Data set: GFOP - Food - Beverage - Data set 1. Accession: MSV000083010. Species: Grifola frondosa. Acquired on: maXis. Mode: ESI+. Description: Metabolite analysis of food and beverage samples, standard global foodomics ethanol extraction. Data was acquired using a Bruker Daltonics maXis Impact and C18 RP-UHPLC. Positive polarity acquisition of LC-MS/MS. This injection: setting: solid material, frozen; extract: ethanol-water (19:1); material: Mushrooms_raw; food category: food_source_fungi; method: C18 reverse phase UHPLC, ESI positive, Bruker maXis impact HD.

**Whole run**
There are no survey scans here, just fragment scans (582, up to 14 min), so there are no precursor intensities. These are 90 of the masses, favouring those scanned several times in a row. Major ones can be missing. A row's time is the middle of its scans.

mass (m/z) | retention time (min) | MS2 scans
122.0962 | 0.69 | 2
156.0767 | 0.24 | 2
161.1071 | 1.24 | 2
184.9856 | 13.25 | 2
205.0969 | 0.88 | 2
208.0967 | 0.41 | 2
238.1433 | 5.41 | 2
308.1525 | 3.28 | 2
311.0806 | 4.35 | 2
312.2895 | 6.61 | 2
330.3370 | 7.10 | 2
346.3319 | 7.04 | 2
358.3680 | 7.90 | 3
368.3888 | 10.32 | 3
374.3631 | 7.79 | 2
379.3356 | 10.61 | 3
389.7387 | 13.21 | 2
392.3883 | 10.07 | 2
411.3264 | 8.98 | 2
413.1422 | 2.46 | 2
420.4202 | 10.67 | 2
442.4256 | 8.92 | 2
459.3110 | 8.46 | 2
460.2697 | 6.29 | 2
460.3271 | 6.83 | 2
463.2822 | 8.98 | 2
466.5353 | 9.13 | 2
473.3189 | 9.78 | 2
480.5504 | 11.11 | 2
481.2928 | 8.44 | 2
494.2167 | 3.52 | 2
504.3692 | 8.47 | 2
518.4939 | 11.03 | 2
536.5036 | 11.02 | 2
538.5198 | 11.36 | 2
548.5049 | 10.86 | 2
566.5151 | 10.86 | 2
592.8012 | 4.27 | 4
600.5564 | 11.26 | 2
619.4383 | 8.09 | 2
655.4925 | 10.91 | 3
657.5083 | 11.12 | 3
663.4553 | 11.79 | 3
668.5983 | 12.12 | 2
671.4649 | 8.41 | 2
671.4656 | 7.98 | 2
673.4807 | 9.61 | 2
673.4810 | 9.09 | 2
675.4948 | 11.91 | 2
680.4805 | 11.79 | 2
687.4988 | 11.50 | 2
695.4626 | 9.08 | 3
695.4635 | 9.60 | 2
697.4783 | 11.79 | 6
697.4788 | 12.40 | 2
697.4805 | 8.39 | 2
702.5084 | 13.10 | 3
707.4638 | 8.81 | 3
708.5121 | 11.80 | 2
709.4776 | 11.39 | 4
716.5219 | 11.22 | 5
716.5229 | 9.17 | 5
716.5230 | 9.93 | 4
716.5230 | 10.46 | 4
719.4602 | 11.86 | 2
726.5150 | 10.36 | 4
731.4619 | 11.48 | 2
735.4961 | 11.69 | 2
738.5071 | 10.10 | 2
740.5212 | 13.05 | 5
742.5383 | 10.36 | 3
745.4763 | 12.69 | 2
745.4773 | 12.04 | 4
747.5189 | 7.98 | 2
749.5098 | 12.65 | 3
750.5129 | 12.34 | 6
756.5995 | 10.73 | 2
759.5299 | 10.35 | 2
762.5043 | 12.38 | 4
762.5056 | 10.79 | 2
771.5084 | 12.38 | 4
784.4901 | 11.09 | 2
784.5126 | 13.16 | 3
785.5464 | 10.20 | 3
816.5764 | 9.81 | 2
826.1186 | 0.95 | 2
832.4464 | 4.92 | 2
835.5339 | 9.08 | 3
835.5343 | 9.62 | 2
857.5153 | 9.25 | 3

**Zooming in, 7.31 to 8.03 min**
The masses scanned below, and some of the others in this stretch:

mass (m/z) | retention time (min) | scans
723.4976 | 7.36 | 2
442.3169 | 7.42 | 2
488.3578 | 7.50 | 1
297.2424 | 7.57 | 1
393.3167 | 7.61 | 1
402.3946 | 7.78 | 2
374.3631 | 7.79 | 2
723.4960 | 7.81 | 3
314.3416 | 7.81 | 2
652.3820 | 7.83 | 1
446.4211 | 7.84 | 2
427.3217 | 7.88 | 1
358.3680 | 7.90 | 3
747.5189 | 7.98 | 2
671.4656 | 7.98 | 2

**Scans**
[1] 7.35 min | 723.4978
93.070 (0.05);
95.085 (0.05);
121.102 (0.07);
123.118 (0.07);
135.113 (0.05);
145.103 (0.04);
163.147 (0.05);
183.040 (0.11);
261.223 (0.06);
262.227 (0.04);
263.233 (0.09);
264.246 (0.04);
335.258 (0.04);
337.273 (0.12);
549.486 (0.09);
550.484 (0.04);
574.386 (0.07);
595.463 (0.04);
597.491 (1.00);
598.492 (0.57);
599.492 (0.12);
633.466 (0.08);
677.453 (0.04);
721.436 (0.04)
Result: Ion C41H72O8P+, likely [M+H]+ of C41H71O8P; structure open.
Peaks:
93.070: C7H9+
95.085: C7H11+
121.102: C9H13+
123.118: C9H15+
261.223: C18H29O+
335.258: C21H35O3+
337.273: C21H37O3+
549.486: C35H65O4+
597.491: C39H65O4+
598.492: C39H66O4+•
633.466: C38H66O5P+
677.453: C39H66O7P+

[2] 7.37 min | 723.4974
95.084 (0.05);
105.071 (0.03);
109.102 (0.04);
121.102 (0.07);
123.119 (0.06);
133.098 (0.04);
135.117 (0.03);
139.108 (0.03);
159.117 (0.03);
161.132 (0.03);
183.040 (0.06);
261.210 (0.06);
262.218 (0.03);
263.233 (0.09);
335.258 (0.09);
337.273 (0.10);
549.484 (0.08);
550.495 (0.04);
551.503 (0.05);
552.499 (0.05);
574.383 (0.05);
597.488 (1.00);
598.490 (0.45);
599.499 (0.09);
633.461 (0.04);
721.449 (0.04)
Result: Ion C41H72O8P+, likely [M+H]+ of C41H71O8P; structure open.
Peaks:
109.102: C8H13+
121.102: C9H13+
335.258: C21H35O3+
337.273: C21H37O3+
549.484: C35H65O4+
551.503: C35H67O4+
633.461: C38H66O5P+

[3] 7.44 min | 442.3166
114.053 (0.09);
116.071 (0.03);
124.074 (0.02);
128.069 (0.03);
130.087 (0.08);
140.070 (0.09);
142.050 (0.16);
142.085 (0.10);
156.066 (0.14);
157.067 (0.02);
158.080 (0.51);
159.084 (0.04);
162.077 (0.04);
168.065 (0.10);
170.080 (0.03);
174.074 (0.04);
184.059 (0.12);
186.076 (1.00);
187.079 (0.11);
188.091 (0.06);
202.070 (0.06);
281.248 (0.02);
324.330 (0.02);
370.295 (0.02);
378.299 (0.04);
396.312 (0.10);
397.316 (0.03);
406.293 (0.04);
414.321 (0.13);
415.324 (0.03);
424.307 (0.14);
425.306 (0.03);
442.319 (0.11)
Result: Tentative composition C24H44NO6+.
Peaks:
130.087: C6H12NO2+
140.070: C7H10NO2+
142.050: C6H8NO3+
142.085: C7H12NO2+
156.066: C7H10NO3+
158.080: C7H12NO3+
168.065: C8H10NO3+
184.059: C8H10NO4+
186.076: C8H12NO4+
188.091: C8H14NO4+
202.070: C8H12NO5+
396.312: C23H42NO4+
406.293: C24H40NO4+
414.321: C23H44NO5+
424.307: C24H42NO5+
442.319: precursor

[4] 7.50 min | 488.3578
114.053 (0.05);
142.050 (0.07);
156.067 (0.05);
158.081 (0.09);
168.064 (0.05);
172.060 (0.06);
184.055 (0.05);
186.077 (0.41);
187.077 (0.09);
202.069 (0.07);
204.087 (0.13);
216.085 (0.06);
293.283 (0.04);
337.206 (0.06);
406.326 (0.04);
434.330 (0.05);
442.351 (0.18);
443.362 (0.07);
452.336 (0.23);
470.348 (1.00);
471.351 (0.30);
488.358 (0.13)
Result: Ion C26H50NO7+, likely [M+H]+ of C26H49NO7; structure open.
Peaks:
142.050: C6H8NO3+
158.081: C7H12NO3+
172.060: C7H10NO4+
186.077: C8H12NO4+
204.087: C8H14NO5+
293.283: C20H37O+
442.351: C25H48NO5+
452.336: C26H46NO5+
470.348: C26H48NO6+
488.358: precursor

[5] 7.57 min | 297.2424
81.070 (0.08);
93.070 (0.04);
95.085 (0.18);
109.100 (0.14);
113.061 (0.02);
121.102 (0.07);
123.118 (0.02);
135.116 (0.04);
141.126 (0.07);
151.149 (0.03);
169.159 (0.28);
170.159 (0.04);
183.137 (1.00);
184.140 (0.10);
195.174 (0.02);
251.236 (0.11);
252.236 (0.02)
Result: Ion formula C18H33O3+; adduct and structure open.
Peaks:
81.070: C6H9+
93.070: C7H9+
95.085: C7H11+
109.100: C8H13+
121.102: C9H13+
169.159: C11H21O+
183.137: C11H19O2+
251.236: C17H31O+

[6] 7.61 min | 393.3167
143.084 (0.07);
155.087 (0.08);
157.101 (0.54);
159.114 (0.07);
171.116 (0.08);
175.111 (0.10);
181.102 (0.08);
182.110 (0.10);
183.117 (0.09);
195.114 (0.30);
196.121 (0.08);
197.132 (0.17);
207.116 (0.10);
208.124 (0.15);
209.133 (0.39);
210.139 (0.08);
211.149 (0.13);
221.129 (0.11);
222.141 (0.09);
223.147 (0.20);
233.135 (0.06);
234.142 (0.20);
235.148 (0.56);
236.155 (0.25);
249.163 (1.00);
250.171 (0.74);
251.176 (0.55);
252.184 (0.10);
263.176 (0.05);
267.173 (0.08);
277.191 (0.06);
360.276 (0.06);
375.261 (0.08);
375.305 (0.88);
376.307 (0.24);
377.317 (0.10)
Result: Tentative composition C28H41O+.
Peaks:
155.087: C12H11+
157.101: C12H13+
171.116: C13H15+
175.111: C12H15O+
181.102: C14H13+
183.117: C14H15+
197.132: C15H17+
207.116: C16H15+
208.124: C16H16+•
209.133: C16H17+
211.149: C16H19+
223.147: C17H19+
234.142: C18H18+•
235.148: C18H19+
236.155: C18H20+•
249.163: C19H21+
250.171: C19H22+•
267.173: C19H23O+
375.305: C28H39+

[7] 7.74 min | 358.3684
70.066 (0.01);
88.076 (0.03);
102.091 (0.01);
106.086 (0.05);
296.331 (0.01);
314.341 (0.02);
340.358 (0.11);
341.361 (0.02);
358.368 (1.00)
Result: Ion formula C22H48NO2+; adduct and structure open.
Peaks:
296.331: C20H42N+
314.341: C20H44NO+
340.358: C22H46NO+
358.368: precursor

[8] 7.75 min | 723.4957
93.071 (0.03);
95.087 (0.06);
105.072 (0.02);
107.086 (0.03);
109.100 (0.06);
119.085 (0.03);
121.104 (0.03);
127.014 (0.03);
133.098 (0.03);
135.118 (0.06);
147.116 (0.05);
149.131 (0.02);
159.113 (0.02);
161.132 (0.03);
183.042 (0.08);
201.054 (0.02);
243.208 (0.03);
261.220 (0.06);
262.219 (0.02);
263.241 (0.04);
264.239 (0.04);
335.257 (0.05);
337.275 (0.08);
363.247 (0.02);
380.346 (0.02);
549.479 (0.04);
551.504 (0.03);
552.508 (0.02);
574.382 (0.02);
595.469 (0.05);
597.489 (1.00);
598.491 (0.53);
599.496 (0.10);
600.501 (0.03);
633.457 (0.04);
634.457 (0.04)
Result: Ion C41H72O8P+, likely [M+H]+ of C41H71O8P; structure open.
Peaks:
109.100: C8H13+
135.118: C10H15+
147.116: C11H15+
183.042: C5H12O5P+
261.220: C18H29O+
335.257: C21H35O3+
337.275: C21H37O3+

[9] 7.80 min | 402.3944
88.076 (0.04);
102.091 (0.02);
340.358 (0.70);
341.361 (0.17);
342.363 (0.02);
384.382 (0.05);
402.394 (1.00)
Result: Tentatively 2-[2-(2-hydroxyethoxy)ethyl-octadecylamino]ethanol, CCCCCCCCCCCCCCCCCCN(CCO)CCOCCO or a related isomer (C24H51NO3, [M+H]+).
Peaks:
88.076: C4H10NO+
340.358: C22H46NO+
384.382: C24H50NO2+
402.394: precursor

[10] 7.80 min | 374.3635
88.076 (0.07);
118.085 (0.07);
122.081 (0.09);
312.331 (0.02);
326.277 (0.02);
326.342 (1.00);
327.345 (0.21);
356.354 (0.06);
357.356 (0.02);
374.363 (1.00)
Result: Tentatively N,N-bis(2-hydroxyethyl)octadecan-1-amine oxide, CCCCCCCCCCCCCCCCCC[N+]([O-])(CCO)CCO or a related isomer (C22H47NO3, [M+H]+).
Peaks:
88.076: C4H10NO+
122.081: C4H12NO3+
326.342: C21H44NO+
356.354: C22H46NO2+
374.363: precursor

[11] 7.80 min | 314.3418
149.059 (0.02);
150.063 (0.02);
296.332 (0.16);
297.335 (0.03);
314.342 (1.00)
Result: Ion C20H44NO+, likely [M+H]+ of C20H43NO; structure open.
Peaks:
296.332: C20H42N+
314.342: precursor
Structure candidates for C20H43NO [M+H]+, most likely first:
0.12 18-(dimethylamino)octadecan-7-ol, CCCCCCC(O)CCCCCCCCCCCN(C)C
0.08 18-(dimethylamino)octadecan-2-ol, CC(O)CCCCCCCCCCCCCCCCN(C)C
0.04 18-(ethylamino)octadecan-2-ol, CCNCCCCCCCCCCCCCCCCC(C)O
0.03 18-(ethylamino)octadecan-7-ol, CCCCCCC(O)CCCCCCCCCCCNCC
0.73 something else

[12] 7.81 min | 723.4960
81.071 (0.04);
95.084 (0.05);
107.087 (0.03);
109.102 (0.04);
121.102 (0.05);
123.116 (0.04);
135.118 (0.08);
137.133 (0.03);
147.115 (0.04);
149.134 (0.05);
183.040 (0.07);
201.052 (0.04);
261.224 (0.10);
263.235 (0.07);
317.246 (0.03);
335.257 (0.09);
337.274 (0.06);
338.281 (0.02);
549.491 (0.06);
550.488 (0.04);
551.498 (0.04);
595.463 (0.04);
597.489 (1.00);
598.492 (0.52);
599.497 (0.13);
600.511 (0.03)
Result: Ion C41H72O8P+, likely [M+H]+ of C41H71O8P; structure open.
Peaks:
81.071: C6H9+
121.102: C9H13+
123.116: C9H15+
335.257: C21H35O3+
337.274: C21H37O3+
549.491: C35H65O4+
598.492: C39H66O4+•

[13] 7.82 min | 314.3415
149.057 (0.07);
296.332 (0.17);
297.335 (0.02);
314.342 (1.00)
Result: Ion formula C20H44NO+; adduct and structure open.
Peaks:
296.332: C20H42N+
314.342: precursor
Structure candidates for C20H43NO [M+H]+, most likely first:
0.07 18-(dimethylamino)octadecan-7-ol, CCCCCCC(O)CCCCCCCCCCCN(C)C
0.04 18-(dimethylamino)octadecan-2-ol, CC(O)CCCCCCCCCCCCCCCCN(C)C
0.04 Paecilaminol, CCC(C)CC(C)CCCCCCCCCCC(O)C(C)N
0.03 18-(ethylamino)octadecan-7-ol, CCCCCCC(O)CCCCCCCCCCCNCC
0.82 something else

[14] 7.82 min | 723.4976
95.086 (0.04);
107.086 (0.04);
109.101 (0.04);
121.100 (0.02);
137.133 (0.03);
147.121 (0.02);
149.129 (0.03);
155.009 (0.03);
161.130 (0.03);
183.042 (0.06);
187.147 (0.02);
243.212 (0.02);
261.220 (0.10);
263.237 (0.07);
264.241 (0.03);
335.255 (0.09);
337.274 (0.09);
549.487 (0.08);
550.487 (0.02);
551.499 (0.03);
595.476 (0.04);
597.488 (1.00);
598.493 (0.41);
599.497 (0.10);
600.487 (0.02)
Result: Ion C41H72O8P+, likely [M+H]+ of C41H71O8P; structure open.
Peaks:
95.086: C7H11+
109.101: C8H13+
183.042: C5H12O5P+
261.220: C18H29O+
263.237: C18H31O+
337.274: C21H37O3+
549.487: C35H65O4+

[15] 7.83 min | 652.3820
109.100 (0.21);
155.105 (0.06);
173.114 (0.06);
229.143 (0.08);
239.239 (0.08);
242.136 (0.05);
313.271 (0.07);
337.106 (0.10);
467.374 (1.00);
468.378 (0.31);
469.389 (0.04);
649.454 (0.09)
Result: Ion formula C31H59NO11P+; adduct and structure open.
Peaks:
109.100: C8H13+
229.143: C12H21O4+
467.374: C28H51O5+
469.389: C28H53O5+

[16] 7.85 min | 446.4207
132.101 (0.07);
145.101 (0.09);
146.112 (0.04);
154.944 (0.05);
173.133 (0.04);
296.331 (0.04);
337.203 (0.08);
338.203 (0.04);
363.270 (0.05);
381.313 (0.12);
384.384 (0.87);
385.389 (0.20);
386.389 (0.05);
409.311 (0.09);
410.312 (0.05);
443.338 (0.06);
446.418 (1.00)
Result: Tentative formulas, best first: C26H56NO4+ 0.46. By mass alone: 145.101 C11H13+.

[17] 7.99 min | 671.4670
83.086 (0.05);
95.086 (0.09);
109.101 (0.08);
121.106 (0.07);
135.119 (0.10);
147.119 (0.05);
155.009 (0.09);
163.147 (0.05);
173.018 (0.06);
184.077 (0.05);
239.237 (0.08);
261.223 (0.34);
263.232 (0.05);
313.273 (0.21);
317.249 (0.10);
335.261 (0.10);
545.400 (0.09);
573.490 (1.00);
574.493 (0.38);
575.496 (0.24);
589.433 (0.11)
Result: Ion C37H68O8P+, likely [M+H]+ of C37H67O8P; structure open. Likely class: Glycerophospholipids.
Peaks:
83.086: C6H11+
95.086: C7H11+
109.101: C8H13+
163.147: C12H19+
239.237: C16H31O+
313.273: C19H37O3+
317.249: C21H33O2+
573.490: C37H65O4+

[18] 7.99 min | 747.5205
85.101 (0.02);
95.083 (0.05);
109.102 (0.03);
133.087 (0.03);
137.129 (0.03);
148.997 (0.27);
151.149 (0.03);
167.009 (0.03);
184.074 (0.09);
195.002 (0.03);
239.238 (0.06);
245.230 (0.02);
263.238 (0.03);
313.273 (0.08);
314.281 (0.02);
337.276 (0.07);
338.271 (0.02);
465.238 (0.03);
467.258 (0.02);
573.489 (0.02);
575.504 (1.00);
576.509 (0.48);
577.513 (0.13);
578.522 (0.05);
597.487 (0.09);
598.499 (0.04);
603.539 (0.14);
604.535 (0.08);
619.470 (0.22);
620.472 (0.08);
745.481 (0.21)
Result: Ion C40H76O10P+, likely [M+H]+ of C40H75O10P; structure open. This scan alone may not settle the call.
Peaks:
239.238: C16H31O+
313.273: C19H37O3+
575.504: C37H67O4+
619.470: C34H68O7P+

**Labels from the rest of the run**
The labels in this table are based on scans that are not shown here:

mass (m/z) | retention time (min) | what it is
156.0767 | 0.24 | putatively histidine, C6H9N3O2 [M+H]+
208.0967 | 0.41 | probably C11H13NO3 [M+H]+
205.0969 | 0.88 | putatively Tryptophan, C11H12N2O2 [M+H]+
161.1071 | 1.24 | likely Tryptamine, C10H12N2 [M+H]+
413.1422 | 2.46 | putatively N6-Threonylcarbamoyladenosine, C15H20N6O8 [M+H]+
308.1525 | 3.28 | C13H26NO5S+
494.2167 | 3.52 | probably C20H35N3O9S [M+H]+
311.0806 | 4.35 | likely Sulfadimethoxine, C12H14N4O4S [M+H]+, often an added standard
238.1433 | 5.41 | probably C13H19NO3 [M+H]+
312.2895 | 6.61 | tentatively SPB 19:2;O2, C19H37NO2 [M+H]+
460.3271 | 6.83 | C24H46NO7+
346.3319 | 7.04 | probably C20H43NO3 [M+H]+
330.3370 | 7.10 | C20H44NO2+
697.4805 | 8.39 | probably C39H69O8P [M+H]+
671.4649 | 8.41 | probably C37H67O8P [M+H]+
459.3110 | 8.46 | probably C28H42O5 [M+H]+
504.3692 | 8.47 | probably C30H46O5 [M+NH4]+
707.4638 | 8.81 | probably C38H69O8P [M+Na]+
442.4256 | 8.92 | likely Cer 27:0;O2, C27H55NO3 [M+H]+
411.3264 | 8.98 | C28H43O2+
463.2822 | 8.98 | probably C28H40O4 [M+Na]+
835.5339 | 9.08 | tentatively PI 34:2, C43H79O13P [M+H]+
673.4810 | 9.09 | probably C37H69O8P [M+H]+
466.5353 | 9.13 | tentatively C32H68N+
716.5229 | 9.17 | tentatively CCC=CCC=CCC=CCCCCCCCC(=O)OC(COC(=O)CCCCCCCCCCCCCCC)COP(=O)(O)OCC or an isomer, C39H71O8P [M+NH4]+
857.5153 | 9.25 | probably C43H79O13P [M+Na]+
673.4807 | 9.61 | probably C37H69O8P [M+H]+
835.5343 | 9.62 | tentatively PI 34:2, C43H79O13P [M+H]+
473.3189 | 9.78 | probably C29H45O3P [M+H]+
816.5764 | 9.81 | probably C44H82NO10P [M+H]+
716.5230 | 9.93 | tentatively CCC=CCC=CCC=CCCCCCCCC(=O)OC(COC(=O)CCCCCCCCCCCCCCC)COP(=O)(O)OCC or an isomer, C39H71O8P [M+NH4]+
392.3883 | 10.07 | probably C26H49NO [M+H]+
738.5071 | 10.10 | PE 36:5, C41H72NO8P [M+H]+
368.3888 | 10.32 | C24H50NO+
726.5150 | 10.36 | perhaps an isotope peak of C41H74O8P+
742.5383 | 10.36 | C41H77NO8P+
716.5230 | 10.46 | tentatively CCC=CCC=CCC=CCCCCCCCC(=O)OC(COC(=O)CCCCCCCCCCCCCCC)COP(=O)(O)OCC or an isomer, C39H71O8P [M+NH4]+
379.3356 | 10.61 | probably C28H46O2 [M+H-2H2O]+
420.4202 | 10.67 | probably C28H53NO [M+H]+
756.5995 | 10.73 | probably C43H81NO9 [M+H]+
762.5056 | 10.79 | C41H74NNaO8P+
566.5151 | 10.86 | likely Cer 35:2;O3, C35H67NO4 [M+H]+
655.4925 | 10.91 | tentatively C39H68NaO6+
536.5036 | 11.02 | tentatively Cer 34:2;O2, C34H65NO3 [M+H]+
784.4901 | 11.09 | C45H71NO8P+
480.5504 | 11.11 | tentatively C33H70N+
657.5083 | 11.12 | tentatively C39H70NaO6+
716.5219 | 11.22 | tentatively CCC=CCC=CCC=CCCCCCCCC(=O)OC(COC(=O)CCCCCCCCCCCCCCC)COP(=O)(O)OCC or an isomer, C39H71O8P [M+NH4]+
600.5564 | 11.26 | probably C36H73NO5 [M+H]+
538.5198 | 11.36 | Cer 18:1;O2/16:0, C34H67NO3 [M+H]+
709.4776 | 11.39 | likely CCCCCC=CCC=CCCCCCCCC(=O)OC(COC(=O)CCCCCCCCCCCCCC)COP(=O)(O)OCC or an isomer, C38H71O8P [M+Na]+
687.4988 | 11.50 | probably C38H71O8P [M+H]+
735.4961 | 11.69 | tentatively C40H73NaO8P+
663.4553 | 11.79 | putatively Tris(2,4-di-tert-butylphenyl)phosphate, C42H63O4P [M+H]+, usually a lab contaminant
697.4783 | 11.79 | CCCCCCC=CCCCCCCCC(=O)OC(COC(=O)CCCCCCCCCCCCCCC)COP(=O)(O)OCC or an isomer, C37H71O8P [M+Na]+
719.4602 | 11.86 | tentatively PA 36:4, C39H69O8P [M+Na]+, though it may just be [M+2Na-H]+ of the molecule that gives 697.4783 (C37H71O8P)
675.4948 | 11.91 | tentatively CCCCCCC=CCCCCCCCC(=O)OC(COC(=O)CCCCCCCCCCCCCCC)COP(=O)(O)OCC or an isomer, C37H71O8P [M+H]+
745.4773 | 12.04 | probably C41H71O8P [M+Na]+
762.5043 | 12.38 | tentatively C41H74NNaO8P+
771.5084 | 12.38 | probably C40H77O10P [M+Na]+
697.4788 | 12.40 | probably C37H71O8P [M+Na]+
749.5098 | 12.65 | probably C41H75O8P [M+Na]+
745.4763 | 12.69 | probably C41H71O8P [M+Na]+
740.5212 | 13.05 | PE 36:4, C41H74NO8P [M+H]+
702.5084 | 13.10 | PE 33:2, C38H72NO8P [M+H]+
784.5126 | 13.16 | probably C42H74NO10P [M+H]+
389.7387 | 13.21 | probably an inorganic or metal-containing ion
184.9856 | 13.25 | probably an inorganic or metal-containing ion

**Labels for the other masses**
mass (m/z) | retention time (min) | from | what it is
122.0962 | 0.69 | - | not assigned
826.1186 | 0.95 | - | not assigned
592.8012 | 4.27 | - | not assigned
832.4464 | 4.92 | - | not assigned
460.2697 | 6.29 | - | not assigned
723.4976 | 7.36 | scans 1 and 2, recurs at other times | probably C41H71O8P [M+H]+ (perhaps background, or a peak's tail)
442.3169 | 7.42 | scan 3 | tentatively C24H44NO6+
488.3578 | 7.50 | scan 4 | probably C26H49NO7 [M+H]+, in a PEG-type series, so probably a contaminant
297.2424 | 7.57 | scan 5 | C18H33O3+
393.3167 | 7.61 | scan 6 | tentatively C28H41O+
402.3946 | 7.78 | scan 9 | tentatively 2-[2-(2-hydroxyethoxy)ethyl-octadecylamino]ethanol or an isomer, C24H51NO3 [M+H]+, usually a lab contaminant
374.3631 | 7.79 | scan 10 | tentatively N,N-bis(2-hydroxyethyl)octadecan-1-amine oxide or an isomer, C22H47NO3 [M+H]+, usually a lab contaminant
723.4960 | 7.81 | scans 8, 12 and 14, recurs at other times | probably C41H71O8P [M+H]+ (perhaps background, or a peak's tail)
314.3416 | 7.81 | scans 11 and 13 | probably C20H43NO [M+H]+
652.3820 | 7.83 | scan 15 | C31H59NO11P+
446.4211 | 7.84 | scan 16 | not assigned
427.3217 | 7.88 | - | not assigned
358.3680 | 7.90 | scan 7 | C22H48NO2+
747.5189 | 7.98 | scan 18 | probably C40H75O10P [M+H]+
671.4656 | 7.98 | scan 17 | probably C37H67O8P [M+H]+
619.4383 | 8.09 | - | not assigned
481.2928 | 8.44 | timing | probably [M+Na]+ of the molecule that gives 459.3110 (C28H42O5)
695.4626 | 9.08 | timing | probably [M+Na]+ of the molecule that gives 673.4810 (C37H69O8P)
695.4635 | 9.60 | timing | probably [M+Na]+ of the molecule that gives 673.4807 (C37H69O8P)
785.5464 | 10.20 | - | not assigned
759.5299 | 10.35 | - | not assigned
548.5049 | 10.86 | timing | probably [M+H-H2O]+ of the molecule that gives 566.5151 (likely Cer 35:2;O3)
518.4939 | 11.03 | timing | probably [M+H-H2O]+ of the molecule that gives 536.5036 (tentatively Cer 34:2;O2)
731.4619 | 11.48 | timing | probably [M+2Na-H]+ of the molecule that gives 687.4988 (C38H71O8P)
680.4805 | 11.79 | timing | probably [M+NH4]+ of the molecule that gives 663.4553 (putatively Tris(2,4-di-tert-butylphenyl)phosphate), usually a lab contaminant
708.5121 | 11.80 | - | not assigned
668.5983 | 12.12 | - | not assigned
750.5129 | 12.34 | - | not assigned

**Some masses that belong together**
- At 8.46 min, 2 masses probably come from one molecule, C28H42O5: 459.3110 [M+H]+ and 481.2928 [M+Na]+.
- At 9.09 min, 2 masses probably come from one molecule, C37H69O8P: 673.4810 [M+H]+ and 695.4626 [M+Na]+.
- At 9.61 min, 2 masses probably come from one molecule, C37H69O8P: 673.4807 [M+H]+ and 695.4635 [M+Na]+.
- At 10.86 min, 2 masses probably come from one molecule, likely Cer 35:2;O3 (C35H67NO4): 566.5151 [M+H]+ and 548.5049 [M+H-H2O]+.
- At 11.02 min, 2 masses probably come from one molecule, tentatively Cer 34:2;O2 (C34H65NO3): 536.5036 [M+H]+ and 518.4939 [M+H-H2O]+.
- At 11.50 min, 2 masses probably come from one molecule, C38H71O8P: 687.4988 [M+H]+ and 731.4619 [M+2Na-H]+.
- At 11.79 min, 2 masses probably come from one molecule, putatively Tris(2,4-di-tert-butylphenyl)phosphate (C42H63O4P), usually a lab contaminant: 663.4553 [M+H]+ and 680.4805 [M+NH4]+.